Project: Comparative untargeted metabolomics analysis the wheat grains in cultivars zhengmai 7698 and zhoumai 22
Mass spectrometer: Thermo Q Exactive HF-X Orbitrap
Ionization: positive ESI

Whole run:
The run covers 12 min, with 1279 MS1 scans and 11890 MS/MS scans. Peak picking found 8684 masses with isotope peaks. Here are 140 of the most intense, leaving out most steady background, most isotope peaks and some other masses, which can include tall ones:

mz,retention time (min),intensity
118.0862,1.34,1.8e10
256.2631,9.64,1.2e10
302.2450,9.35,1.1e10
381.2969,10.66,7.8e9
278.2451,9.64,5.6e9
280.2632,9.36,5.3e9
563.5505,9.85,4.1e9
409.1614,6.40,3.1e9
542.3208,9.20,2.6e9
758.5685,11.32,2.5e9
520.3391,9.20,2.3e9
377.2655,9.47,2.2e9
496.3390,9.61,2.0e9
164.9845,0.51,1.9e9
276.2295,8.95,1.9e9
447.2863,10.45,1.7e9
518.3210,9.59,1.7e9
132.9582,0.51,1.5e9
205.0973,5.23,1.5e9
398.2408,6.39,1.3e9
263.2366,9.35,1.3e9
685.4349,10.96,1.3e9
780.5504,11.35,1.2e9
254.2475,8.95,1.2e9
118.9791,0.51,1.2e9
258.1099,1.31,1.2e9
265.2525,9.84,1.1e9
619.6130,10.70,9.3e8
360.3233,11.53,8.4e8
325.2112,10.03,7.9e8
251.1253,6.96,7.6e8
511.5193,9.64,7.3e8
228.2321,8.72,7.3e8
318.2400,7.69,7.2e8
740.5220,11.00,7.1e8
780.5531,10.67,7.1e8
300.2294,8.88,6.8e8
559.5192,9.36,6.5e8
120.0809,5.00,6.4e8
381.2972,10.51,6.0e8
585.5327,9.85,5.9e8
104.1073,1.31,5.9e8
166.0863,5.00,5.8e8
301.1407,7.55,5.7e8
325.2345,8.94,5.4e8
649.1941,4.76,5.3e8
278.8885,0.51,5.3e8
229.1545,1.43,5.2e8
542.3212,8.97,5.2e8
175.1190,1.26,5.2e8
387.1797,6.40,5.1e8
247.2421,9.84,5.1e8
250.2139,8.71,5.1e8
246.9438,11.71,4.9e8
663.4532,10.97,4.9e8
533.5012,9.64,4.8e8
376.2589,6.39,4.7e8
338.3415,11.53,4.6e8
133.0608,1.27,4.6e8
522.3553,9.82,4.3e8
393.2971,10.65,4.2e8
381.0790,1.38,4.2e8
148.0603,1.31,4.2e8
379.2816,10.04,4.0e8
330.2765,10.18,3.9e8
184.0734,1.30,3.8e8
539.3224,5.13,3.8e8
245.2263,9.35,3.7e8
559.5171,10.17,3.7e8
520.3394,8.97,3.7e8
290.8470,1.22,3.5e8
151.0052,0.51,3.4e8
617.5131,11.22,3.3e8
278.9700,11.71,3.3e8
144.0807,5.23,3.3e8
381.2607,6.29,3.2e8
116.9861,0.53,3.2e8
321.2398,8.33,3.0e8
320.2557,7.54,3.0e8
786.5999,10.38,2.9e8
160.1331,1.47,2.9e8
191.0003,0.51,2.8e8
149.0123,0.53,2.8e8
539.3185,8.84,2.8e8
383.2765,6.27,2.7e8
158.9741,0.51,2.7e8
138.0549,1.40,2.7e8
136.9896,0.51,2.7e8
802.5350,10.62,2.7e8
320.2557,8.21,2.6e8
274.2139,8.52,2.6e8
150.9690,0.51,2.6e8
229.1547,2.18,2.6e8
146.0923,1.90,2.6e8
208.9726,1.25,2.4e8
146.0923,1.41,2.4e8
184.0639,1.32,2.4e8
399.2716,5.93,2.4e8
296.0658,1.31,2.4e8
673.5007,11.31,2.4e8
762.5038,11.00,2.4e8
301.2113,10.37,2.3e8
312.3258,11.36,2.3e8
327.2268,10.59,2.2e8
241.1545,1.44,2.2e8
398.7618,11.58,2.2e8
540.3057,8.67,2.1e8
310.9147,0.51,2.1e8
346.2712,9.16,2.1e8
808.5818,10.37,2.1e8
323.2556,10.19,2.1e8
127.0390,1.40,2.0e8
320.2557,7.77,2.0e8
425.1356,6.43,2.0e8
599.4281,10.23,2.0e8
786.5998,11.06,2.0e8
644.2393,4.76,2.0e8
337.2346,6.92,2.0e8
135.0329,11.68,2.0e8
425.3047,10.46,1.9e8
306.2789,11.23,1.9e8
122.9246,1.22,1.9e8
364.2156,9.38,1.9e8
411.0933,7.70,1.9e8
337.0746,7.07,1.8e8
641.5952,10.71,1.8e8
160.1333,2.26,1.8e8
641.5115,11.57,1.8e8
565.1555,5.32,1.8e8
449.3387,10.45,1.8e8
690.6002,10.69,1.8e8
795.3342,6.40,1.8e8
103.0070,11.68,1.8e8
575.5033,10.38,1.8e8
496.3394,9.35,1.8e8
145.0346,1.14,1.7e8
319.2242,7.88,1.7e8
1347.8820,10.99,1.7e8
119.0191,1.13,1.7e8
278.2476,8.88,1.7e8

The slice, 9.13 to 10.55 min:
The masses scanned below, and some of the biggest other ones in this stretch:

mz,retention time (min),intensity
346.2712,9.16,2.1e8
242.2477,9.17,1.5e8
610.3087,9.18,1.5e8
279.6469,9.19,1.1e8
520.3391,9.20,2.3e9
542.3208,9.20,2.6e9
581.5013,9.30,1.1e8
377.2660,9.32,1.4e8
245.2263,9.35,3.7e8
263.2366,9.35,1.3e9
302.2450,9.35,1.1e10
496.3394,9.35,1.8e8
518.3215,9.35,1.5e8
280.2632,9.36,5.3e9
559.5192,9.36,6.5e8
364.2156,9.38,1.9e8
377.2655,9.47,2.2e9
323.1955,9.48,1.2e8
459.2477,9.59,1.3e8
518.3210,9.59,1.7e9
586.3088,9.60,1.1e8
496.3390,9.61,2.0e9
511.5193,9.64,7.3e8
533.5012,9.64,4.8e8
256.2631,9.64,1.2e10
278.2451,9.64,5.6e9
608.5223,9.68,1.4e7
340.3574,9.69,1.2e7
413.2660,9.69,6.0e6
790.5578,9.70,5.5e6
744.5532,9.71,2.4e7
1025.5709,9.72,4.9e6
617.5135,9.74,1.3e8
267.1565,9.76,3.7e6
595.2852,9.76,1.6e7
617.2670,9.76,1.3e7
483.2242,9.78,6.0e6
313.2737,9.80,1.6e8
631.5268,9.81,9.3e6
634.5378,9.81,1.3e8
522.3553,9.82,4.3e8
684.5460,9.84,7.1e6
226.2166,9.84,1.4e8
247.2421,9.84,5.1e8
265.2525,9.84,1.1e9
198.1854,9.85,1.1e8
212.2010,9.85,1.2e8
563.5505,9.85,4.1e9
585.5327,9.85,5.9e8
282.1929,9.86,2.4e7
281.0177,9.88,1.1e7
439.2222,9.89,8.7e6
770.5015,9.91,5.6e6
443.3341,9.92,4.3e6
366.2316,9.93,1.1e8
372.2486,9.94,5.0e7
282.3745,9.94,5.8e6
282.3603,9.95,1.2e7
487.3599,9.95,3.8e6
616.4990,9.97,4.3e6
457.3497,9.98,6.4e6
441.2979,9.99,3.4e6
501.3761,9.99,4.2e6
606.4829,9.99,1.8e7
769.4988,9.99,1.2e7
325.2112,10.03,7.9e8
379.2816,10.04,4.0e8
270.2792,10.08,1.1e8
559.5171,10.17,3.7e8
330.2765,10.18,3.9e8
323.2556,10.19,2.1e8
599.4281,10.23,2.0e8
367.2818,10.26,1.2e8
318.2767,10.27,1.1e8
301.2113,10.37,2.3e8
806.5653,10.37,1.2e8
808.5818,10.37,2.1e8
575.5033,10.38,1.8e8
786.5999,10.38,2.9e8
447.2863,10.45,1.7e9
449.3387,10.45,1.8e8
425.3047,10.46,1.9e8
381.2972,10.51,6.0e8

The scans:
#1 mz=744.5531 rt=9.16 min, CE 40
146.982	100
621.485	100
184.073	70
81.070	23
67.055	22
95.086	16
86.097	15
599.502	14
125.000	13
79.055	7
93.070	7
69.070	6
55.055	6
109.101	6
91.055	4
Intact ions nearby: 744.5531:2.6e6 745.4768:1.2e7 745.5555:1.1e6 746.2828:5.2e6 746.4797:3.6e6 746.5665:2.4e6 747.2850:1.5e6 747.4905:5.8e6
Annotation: The ion is C41H79NO8P+.
Fragment ions: 55.055 C4H7+ | 67.055 C5H7+ | 69.070 C5H9+ | 79.055 C6H7+ | 81.070 C6H9+ | 86.097 C5H12N+ | 91.055 C7H7+ | 93.070 C7H9+ | 95.086 C7H11+ | 109.101 C8H13+ | 125.000 C2H6O4P+ | 184.073 C5H15NO4P+ | 599.502 C39H67O4+ | 621.485 C34H70O7P+

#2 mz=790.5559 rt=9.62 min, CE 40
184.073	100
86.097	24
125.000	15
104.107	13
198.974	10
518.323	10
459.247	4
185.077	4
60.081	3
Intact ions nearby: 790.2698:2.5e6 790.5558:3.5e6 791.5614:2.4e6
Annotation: Tentatively the lipid PC 34:2;O2 (C42H80NO10P, [M+H]+).
Fragment ions: 86.097 C5H12N+ | 104.107 C5H14NO+ | 125.000 C2H6O4P+ | 184.073 C5H15NO4P+

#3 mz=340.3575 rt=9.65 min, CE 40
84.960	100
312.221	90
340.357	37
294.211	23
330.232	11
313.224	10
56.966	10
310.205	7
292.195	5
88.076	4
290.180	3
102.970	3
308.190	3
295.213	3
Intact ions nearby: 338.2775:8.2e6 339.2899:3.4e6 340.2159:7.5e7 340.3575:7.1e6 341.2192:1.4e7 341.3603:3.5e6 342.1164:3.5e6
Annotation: Best ion formula, uncertain: C22H46NO+. Much of the strong signal is not assigned to this ion. The spectrum may be mixed.

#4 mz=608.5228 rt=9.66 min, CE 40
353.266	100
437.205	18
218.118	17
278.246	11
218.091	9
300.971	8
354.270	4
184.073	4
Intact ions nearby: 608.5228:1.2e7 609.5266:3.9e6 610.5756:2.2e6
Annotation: Ranked ion formulas (unconfirmed): C35H71NNaO5+, score 0.10. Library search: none.

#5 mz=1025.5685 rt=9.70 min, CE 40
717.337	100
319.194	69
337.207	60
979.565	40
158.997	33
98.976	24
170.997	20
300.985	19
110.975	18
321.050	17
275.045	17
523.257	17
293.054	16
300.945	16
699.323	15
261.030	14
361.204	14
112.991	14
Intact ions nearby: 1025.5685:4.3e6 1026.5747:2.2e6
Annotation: Losses from the precursor: CH2O2 to 979.565. Formula: undetermined. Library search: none.

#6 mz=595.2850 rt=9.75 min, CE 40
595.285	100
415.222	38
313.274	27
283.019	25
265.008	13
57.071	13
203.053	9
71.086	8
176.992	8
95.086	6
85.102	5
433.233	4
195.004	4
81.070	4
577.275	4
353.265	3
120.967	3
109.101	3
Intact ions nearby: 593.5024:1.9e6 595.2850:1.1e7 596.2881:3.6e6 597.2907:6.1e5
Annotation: Probably LPI 16:0, C25H49O12P, as [M+Na]+.
Fragment ions: 57.071 C4H9+ | 71.086 C5H11+ | 81.070 C6H9+ | 85.102 C6H13+ | 95.086 C7H11+ | 109.101 C8H13+ | 176.992 C3H7NaO5P+ | 195.004 C3H9NaO6P+ | 203.053 C6H12NaO6+ | 265.008 C6H11NaO8P+ | 283.019 C6H13NaO9P+ | 313.274 C19H37O3+ | 415.222 C19H37NaO6P+ | 433.233 C19H39NaO7P+ | 577.275 C25H47NaO11P+ loss of H2O | 595.285 precursor

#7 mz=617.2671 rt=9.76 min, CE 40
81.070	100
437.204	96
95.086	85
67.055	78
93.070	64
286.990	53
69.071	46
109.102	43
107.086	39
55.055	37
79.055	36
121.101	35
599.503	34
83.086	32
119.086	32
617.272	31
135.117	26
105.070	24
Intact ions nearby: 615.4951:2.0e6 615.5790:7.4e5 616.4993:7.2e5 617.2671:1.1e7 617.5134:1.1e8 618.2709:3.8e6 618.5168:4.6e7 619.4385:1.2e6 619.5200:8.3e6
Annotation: Elutes with scan 6, and together they fit one molecule, C25H49O12P, as [M+Na]+ there and [M+2Na-H]+ here. Without that clue: Losses from the precursor: C6H12O6 to 437.204. Fragments with one fitting formula: 135.117 C10H15+, 121.101 C9H13+, 119.086 C9H11+, 109.102 C8H13+, 107.086 C8H11+, 105.070 C8H9+, 95.086 C7H11+, 93.070 C7H9+, 83.086 C6H11+, 81.070 C6H9+, 79.055 C6H7+, 69.071 C5H9+, 67.055 C5H7+, 55.055 C4H7+. Ranked ion formulas (unconfirmed): C29H42N2NaO11+, score 0.17. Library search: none. The spectrum may be mixed.

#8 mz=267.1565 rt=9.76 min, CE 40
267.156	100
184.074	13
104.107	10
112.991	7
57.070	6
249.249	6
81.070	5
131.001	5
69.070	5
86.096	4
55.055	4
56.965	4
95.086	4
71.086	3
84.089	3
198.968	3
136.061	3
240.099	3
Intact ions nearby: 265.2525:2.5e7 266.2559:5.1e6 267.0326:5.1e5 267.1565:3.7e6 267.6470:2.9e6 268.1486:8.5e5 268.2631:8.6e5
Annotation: Fragments with one fitting formula: 104.107 C5H14NO+, 95.086 C7H11+, 86.096 C5H12N+, 81.070 C6H9+, 71.086 C5H11+, 69.070 C5H9+, 57.070 C4H9+, 55.055 C4H7+. Formula: undetermined. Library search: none.

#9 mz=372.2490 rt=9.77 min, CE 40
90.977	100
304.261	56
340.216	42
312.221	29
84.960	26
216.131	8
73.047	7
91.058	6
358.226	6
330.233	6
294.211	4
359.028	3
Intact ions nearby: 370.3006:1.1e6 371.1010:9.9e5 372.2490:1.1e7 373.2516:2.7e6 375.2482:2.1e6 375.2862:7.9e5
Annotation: Best ion formula, uncertain: C18H34N3O5+. The call may need more than this one scan. Much of the strong signal is not assigned to this ion.

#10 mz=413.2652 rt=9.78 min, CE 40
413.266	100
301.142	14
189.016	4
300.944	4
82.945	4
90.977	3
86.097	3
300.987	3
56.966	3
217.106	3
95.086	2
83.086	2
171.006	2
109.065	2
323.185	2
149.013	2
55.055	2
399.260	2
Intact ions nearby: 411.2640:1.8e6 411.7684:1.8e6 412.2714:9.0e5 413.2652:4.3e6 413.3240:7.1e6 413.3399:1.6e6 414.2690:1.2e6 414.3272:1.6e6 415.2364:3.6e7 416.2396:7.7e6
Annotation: Fragments with one fitting formula: 109.065 C7H9O+, 95.086 C7H11+, 86.097 C5H12N+, 83.086 C6H11+, 55.055 C4H7+. Formula: undetermined. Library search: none. The spectrum may be mixed.

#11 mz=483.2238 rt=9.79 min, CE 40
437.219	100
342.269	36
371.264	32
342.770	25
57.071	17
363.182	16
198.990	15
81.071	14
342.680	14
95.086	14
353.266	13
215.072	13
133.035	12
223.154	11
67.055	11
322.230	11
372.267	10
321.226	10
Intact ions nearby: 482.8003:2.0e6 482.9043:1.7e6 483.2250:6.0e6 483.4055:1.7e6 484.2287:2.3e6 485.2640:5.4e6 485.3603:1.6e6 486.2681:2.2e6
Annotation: Losses from the precursor: CH2O2 to 437.219. Fragments with one fitting formula: 95.086 C7H11+, 81.071 C6H9+, 67.055 C5H7+, 57.071 C4H9+. Formula: undetermined. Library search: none.

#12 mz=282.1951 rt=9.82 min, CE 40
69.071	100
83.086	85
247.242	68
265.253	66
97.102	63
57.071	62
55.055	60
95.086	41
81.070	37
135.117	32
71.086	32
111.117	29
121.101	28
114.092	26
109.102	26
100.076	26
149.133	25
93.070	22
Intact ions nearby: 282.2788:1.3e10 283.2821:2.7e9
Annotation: Reads as multiply charged ion. This ion alone may not settle the call. The spectrum may be mixed.

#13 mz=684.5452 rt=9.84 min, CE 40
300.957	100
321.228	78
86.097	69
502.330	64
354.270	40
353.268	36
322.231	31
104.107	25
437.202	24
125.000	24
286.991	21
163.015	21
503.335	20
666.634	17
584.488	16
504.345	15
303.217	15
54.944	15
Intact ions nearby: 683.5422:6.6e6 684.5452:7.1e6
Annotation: Fragments with one fitting formula: 104.107 C5H14NO+, 86.097 C5H12N+. Formula: undetermined. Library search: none.

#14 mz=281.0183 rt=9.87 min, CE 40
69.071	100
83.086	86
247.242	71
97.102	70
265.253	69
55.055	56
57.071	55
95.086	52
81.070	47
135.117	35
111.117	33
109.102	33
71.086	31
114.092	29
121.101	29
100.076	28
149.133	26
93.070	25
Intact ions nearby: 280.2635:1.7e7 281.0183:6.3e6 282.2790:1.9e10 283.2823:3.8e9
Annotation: Fragments with one fitting formula: 100.076 C5H10NO+, 71.086 C5H11+, 69.071 C5H9+, 57.071 C4H9+, 55.055 C4H7+. Formula: undetermined. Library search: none.

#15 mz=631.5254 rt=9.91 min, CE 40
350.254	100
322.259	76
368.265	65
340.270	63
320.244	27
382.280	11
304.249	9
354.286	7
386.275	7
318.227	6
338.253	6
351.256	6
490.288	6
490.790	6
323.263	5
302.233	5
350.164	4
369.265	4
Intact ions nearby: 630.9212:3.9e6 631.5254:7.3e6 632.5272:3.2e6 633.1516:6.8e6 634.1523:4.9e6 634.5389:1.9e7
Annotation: Ranked ion formulas (unconfirmed): C35H71N2O7+, score 0.48. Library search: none.

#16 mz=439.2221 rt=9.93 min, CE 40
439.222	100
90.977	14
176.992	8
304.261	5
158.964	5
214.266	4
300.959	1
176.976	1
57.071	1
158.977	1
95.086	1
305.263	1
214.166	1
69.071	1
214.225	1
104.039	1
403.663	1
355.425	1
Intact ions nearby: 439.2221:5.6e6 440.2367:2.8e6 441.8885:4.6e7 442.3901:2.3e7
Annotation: Fragments with one fitting formula: 95.086 C7H11+, 69.071 C5H9+, 57.071 C4H9+. Formula: undetermined. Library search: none.

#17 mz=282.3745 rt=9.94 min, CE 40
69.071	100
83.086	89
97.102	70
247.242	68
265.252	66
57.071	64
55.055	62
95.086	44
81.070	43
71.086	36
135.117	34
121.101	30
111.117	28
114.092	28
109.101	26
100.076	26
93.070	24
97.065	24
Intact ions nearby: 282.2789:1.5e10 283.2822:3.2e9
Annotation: Fragments with one fitting formula: 81.070 C6H9+, 71.086 C5H11+, 69.071 C5H9+, 57.071 C4H9+, 55.055 C4H7+. Formula: undetermined. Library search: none. The spectrum may be mixed.

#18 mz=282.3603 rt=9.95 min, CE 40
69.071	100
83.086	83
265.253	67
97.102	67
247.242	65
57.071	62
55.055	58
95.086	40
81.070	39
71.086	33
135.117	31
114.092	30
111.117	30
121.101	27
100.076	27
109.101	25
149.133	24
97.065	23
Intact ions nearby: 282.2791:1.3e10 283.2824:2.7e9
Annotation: Fragments with one fitting formula: 81.070 C6H9+, 71.086 C5H11+, 69.071 C5H9+, 57.071 C4H9+, 55.055 C4H7+. Formula: undetermined. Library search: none. The spectrum may be mixed.

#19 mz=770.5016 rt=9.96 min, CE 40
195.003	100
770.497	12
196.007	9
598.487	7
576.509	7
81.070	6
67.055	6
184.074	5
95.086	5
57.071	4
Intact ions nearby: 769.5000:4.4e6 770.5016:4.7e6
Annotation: Best ion formula, uncertain: C40H75NaO10P+.

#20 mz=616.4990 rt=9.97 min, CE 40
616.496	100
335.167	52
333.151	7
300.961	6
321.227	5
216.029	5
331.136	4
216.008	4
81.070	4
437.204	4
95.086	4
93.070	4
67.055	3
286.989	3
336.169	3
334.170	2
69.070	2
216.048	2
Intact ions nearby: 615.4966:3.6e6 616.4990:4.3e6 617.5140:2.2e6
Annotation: Fragments with one fitting formula: 95.086 C7H11+, 93.070 C7H9+, 81.070 C6H9+, 67.055 C5H7+. Formula: undetermined. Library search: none.

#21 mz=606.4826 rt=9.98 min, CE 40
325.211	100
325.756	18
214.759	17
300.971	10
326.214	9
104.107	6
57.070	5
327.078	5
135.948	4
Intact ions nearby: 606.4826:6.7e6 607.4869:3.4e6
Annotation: Fragments with one fitting formula: 104.107 C5H14NO+, 57.070 C4H9+. Formula: undetermined. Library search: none.

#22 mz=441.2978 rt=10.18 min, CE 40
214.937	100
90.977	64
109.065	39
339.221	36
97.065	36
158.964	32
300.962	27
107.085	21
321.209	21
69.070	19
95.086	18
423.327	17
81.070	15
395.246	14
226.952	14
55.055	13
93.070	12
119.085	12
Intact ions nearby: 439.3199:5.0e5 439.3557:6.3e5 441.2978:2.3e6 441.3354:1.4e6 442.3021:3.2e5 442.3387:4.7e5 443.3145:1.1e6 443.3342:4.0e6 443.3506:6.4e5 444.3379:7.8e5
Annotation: Fragments with one fitting formula: 119.085 C9H11+, 109.065 C7H9O+, 107.085 C8H11+, 97.065 C6H9O+, 95.086 C7H11+, 93.070 C7H9+, 81.070 C6H9+, 69.070 C5H9+, 55.055 C4H7+. Formula: undetermined. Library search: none.

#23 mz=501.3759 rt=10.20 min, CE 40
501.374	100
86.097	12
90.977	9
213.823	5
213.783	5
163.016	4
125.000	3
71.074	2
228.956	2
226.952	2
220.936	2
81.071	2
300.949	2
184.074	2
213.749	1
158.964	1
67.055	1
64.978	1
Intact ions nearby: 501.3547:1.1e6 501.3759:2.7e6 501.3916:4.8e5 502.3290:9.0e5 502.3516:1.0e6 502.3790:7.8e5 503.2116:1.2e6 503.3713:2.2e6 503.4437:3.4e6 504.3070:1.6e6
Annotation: Fragments with one fitting formula: 86.097 C5H12N+, 81.071 C6H9+, 67.055 C5H7+. Formula: undetermined. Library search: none.

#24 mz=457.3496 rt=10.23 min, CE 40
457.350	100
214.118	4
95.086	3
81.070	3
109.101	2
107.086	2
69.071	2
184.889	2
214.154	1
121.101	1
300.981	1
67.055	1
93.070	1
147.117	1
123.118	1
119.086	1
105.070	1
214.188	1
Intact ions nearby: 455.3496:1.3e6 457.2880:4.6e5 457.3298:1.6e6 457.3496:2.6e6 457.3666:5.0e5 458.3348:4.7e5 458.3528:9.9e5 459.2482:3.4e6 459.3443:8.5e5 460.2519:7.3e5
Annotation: Fragments with one fitting formula: 147.117 C11H15+, 123.118 C9H15+, 121.101 C9H13+, 119.086 C9H11+, 109.101 C8H13+, 107.086 C8H11+, 105.070 C8H9+, 95.086 C7H11+, 93.070 C7H9+, 81.070 C6H9+, 69.071 C5H9+, 67.055 C5H7+. Formula: undetermined. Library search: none.

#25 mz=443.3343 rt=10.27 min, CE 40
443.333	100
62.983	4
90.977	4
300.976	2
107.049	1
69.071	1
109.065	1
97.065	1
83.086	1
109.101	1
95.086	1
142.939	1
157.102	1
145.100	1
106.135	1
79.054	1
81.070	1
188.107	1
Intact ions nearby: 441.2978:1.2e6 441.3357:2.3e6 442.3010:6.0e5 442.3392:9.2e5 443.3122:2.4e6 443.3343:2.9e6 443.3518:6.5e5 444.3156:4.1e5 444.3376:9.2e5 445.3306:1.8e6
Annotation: Fragments with one fitting formula: 157.102 C12H13+, 109.101 C8H13+, 107.049 C7H7O+, 97.065 C6H9O+, 95.086 C7H11+, 83.086 C6H11+, 81.070 C6H9+, 79.054 C6H7+, 69.071 C5H9+. Formula: undetermined. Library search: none. The spectrum may be mixed.

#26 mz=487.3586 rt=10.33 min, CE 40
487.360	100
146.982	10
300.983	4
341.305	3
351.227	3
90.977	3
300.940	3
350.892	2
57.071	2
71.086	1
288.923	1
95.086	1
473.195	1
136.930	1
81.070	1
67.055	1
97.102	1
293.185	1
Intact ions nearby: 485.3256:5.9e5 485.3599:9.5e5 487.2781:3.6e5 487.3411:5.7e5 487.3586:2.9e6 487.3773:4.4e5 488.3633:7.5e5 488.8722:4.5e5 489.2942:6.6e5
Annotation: Fragments with one fitting formula: 97.102 C7H13+, 95.086 C7H11+, 81.070 C6H9+, 71.086 C5H11+, 67.055 C5H7+, 57.071 C4H9+. Formula: undetermined. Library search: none.

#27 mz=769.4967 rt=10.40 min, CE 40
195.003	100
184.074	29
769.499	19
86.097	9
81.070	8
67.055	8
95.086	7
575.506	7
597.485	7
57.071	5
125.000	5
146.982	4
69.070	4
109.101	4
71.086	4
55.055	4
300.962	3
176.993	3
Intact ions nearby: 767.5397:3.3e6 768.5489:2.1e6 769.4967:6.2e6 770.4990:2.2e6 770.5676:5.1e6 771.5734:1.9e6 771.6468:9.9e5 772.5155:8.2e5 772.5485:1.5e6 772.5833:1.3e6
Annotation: Ion C40H75NaO10P+, likely [M+Na]+ of C40H75O10P; structure open. Likely class: Glycerophospholipids.
Fragment ions: 57.071 C4H9+ | 67.055 C5H7+ | 81.070 C6H9+ | 95.086 C7H11+ | 146.982 C2H5NaO4P+ | 195.003 C3H9NaO6P+ | 575.506 C37H67O4+ | 769.499 precursor

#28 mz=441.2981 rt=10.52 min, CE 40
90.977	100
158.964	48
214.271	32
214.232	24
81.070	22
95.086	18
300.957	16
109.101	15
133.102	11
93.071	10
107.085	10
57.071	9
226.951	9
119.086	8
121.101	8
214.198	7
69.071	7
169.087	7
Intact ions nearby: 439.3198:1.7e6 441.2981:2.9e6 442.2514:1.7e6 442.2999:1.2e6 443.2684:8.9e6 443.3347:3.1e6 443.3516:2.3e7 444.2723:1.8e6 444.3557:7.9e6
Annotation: Fragments with one fitting formula: 133.102 C10H13+, 121.101 C9H13+, 119.086 C9H11+, 109.101 C8H13+, 107.085 C8H11+, 95.086 C7H11+, 93.071 C7H9+, 81.070 C6H9+, 69.071 C5H9+, 57.071 C4H9+. Formula: undetermined. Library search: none.

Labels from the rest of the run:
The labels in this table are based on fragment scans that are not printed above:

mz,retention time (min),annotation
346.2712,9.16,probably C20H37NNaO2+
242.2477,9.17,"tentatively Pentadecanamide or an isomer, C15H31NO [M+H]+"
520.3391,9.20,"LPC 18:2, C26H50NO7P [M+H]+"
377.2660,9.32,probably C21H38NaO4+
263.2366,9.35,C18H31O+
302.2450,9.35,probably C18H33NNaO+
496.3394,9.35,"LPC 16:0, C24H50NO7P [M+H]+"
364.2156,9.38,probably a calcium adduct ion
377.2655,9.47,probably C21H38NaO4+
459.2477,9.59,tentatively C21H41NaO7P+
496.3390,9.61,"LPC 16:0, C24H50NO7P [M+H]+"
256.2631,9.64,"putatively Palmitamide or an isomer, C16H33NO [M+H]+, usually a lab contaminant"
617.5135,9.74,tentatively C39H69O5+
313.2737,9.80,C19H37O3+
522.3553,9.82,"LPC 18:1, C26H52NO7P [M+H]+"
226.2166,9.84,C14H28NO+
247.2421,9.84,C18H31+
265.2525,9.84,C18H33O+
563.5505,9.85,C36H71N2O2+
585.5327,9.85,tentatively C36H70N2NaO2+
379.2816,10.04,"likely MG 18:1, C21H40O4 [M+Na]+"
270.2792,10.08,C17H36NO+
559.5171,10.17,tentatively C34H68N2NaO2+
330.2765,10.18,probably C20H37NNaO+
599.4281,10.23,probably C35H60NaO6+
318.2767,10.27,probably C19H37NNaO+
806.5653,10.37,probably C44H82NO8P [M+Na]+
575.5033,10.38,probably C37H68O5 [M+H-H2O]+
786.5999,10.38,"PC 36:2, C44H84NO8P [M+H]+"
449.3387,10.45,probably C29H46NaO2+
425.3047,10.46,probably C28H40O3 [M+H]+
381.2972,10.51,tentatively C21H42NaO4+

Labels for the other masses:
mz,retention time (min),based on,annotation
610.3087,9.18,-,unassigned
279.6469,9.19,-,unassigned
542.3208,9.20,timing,probably [M+Na]+ of the molecule that gives 520.3391 (LPC 18:2)
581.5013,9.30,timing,probably [2M+Na]+ of the molecule that gives 302.2450 (C18H33NO)
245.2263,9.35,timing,probably [M+H-H2O]+ of the molecule that gives 263.2366 (C18H30O)
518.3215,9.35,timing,probably [M+Na]+ of the molecule that gives 496.3394 (LPC 16:0)
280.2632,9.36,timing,probably [M+H]+ of the molecule that gives 302.2450 (C18H33NO)
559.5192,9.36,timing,probably [2M+H]+ of the molecule that gives 302.2450 (C18H33NO)
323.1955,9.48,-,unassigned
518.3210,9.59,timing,probably [M+Na]+ of the molecule that gives 496.3390 (LPC 16:0)
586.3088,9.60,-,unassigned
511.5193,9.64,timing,"probably [2M+H]+ of the molecule that gives 256.2631 (putatively Palmitamide or an isomer), usually a lab contaminant"
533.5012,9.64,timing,"probably [2M+Na]+ of the molecule that gives 256.2631 (putatively Palmitamide or an isomer), usually a lab contaminant"
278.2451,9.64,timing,"probably [M+Na]+ of the molecule that gives 256.2631 (putatively Palmitamide or an isomer), usually a lab contaminant"
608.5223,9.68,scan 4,unassigned
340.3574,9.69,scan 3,tentatively C22H46NO+ (the spectrum may be mixed)
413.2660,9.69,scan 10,unassigned
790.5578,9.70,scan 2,"tentatively PC 34:2;O2, C42H80NO10P [M+H]+"
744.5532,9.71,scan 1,C41H79NO8P+
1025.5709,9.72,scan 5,unassigned
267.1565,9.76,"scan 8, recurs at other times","unassigned (perhaps background, or a peak's tail)"
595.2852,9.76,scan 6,"likely LPI 16:0, C25H49O12P [M+Na]+"
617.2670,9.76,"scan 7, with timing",probably [M+2Na-H]+ of the molecule that gives 595.2852 (likely LPI 16:0)
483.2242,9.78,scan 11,unassigned
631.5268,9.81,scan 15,unassigned
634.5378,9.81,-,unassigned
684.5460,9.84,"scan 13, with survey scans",probably an isotope peak of 683.5432
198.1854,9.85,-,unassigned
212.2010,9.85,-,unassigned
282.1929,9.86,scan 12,probably a multiply charged ion
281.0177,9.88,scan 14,unassigned
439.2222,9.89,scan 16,unassigned
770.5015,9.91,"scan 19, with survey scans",probably an isotope peak of 769.4988
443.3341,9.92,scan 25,unassigned
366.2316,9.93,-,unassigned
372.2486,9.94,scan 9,tentatively C18H34N3O5+ (the spectrum may be mixed)
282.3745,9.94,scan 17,unassigned
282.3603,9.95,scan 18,unassigned
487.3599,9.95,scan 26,unassigned
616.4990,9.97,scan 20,unassigned
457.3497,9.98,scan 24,unassigned
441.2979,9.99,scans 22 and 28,unassigned
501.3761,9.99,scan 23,unassigned
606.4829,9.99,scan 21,unassigned
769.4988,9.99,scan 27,probably C40H75O10P [M+Na]+
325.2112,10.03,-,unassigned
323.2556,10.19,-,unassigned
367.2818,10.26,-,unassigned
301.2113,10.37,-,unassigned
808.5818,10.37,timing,probably [M+Na]+ of the molecule that gives 786.5999 (PC 36:2)
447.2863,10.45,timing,probably [M+Na]+ of the molecule that gives 425.3047 (C28H40O3)

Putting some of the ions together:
- At 9.20 min, 2 masses probably come from one molecule, LPC 18:2 (C26H50NO7P): 520.3391 [M+H]+ and 542.3208 [M+Na]+.
- At 9.35 min, 2 masses probably come from one molecule, LPC 16:0 (C24H50NO7P): 496.3394 [M+H]+ and 518.3215 [M+Na]+.
- At 9.35 min, 4 masses probably come from one molecule, C18H33NO: 302.2450 [M+Na]+, 280.2632 [M+H]+, 559.5192 [2M+H]+ and 581.5013 [2M+Na]+.
- At 9.35 min, 2 masses probably come from one molecule, C18H30O: 263.2366 [M+H]+ and 245.2263 [M+H-H2O]+.
- At 9.61 min, 2 masses probably come from one molecule, LPC 16:0 (C24H50NO7P): 496.3390 [M+H]+ and 518.3210 [M+Na]+.
- At 9.64 min, 4 masses probably come from one molecule, putatively Palmitamide or an isomer (C16H33NO), usually a lab contaminant: 256.2631 [M+H]+, 278.2451 [M+Na]+, 511.5193 [2M+H]+ and 533.5012 [2M+Na]+.
- At 9.76 min, 2 masses probably come from one molecule, likely LPI 16:0 (C25H49O12P): 595.2852 [M+Na]+ and 617.2670 [M+2Na-H]+.
- At 10.38 min, 2 masses probably come from one molecule, PC 36:2 (C44H84NO8P): 786.5999 [M+H]+ and 808.5818 [M+Na]+.
- At 10.46 min, 2 masses probably come from one molecule, C28H40O3: 425.3047 [M+H]+ and 447.2863 [M+Na]+.